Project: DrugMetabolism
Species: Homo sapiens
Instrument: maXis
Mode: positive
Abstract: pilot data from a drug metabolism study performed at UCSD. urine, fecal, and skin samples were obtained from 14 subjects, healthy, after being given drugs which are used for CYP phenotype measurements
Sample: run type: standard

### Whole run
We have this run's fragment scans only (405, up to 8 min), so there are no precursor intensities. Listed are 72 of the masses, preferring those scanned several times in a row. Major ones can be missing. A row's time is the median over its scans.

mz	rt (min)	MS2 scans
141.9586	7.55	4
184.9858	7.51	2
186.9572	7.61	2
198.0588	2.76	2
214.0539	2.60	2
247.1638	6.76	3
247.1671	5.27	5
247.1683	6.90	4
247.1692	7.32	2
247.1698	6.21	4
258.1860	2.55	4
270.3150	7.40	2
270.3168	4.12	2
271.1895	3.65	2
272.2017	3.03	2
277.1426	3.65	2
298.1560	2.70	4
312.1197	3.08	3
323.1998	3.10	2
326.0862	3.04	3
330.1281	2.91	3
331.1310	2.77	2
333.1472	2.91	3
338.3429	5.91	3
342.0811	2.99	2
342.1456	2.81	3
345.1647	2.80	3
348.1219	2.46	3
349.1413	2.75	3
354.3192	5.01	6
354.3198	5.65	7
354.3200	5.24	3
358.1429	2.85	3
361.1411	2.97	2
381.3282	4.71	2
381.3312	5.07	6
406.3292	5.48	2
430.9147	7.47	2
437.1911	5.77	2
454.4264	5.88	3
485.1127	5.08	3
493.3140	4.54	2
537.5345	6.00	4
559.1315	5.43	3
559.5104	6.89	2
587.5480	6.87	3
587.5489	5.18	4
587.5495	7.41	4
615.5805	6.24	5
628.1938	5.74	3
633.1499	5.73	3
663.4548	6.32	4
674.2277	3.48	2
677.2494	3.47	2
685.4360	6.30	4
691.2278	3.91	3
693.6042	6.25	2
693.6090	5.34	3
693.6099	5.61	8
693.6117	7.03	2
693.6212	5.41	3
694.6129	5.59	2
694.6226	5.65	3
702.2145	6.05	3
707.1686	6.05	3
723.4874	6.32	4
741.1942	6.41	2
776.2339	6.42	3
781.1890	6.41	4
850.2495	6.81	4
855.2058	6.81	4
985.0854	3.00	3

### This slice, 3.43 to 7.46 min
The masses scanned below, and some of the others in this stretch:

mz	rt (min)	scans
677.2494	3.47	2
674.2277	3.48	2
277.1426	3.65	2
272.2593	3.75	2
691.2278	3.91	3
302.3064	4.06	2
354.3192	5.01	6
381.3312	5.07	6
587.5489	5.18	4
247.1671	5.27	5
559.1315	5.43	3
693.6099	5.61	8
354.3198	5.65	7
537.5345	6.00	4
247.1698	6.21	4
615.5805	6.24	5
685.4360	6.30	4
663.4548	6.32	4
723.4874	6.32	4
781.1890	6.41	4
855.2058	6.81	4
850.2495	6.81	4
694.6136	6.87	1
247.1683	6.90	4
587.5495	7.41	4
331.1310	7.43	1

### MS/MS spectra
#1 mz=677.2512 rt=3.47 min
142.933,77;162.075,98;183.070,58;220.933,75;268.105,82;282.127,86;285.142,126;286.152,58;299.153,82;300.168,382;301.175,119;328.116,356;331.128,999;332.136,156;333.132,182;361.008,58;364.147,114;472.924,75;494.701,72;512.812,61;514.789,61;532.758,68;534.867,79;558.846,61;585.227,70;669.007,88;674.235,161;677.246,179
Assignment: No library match. No formula scored well.

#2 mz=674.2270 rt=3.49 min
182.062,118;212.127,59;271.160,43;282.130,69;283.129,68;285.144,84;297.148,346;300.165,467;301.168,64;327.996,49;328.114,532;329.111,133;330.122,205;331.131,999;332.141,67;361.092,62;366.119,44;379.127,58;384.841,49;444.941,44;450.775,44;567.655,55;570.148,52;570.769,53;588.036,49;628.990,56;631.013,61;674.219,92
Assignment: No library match. Ranked ion formulas (unconfirmed): C29H40NO17+, score 0.29; C33H40NO12S+, score 0.13.

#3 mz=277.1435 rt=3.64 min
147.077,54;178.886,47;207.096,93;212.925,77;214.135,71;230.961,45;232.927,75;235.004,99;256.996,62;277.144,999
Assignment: Tentative composition C16H21O4+. This scan alone may not settle the call.

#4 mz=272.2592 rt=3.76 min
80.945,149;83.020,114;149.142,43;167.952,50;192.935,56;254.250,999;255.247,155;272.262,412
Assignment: Tentative composition C16H34NO2+.

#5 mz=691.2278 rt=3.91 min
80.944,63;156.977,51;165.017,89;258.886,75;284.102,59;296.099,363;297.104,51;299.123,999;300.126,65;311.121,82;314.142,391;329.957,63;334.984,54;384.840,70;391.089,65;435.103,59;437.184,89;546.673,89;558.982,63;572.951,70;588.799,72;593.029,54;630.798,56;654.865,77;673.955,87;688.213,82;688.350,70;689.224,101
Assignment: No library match. Ranked ion formulas (unconfirmed): C39H35N2O10+, score 0.09.

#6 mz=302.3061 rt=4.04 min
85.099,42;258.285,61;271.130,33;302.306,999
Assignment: Tentative composition C18H40NO2+.

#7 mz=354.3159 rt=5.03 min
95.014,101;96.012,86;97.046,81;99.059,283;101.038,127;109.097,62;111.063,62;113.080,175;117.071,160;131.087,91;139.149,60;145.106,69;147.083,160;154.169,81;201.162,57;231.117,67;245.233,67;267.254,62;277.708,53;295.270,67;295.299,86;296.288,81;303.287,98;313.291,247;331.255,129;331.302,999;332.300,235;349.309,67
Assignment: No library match. No formula scored well. Small ions: 139.149 C10H19+, 101.038 C8H5+.

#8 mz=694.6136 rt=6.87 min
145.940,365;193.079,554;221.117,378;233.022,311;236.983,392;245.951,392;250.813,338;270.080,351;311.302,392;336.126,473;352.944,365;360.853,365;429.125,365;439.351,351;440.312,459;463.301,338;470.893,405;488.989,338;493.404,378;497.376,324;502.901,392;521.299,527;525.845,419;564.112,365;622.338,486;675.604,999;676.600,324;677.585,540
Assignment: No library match. No formula scored well. Precursor loses NH3 to 677.585, H2O to 676.600.

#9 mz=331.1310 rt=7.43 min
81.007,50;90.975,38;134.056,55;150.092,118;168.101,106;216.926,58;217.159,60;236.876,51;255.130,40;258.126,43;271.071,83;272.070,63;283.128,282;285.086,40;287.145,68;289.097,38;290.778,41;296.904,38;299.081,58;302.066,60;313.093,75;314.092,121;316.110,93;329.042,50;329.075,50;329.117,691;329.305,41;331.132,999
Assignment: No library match. Ranked ion formulas (unconfirmed): C17H20ClN4O+, score 0.10. Precursor loses CH4S to 283.128.

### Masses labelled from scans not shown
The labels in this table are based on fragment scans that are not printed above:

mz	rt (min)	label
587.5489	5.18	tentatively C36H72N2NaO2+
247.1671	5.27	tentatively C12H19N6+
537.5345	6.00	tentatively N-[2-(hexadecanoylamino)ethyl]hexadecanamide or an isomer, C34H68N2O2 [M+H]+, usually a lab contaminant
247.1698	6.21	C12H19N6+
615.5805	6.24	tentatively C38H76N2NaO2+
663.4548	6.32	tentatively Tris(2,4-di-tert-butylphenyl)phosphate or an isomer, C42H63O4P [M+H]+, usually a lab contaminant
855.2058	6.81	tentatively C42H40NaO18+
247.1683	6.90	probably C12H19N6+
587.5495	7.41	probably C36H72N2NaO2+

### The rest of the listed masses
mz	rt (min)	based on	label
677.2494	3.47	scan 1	no label
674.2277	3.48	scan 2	no label
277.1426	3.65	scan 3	tentatively C16H21O4+
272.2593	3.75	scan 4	tentatively C16H34NO2+
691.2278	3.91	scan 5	no label
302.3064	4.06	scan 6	tentatively C18H40NO2+
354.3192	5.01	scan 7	no label
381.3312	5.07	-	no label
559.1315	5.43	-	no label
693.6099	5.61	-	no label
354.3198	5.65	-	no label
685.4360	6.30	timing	probably [M+Na]+ of the molecule that gives 663.4548 (tentatively Tris(2,4-di-tert-butylphenyl)phosphate or an isomer), usually a lab contaminant
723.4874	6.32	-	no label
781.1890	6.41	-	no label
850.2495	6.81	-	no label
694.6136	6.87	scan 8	no label
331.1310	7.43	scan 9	no label

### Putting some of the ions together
- At 6.32 min, 2 masses probably come from one molecule, tentatively Tris(2,4-di-tert-butylphenyl)phosphate or an isomer (C42H63O4P), usually a lab contaminant: 663.4548 [M+H]+ and 685.4360 [M+Na]+.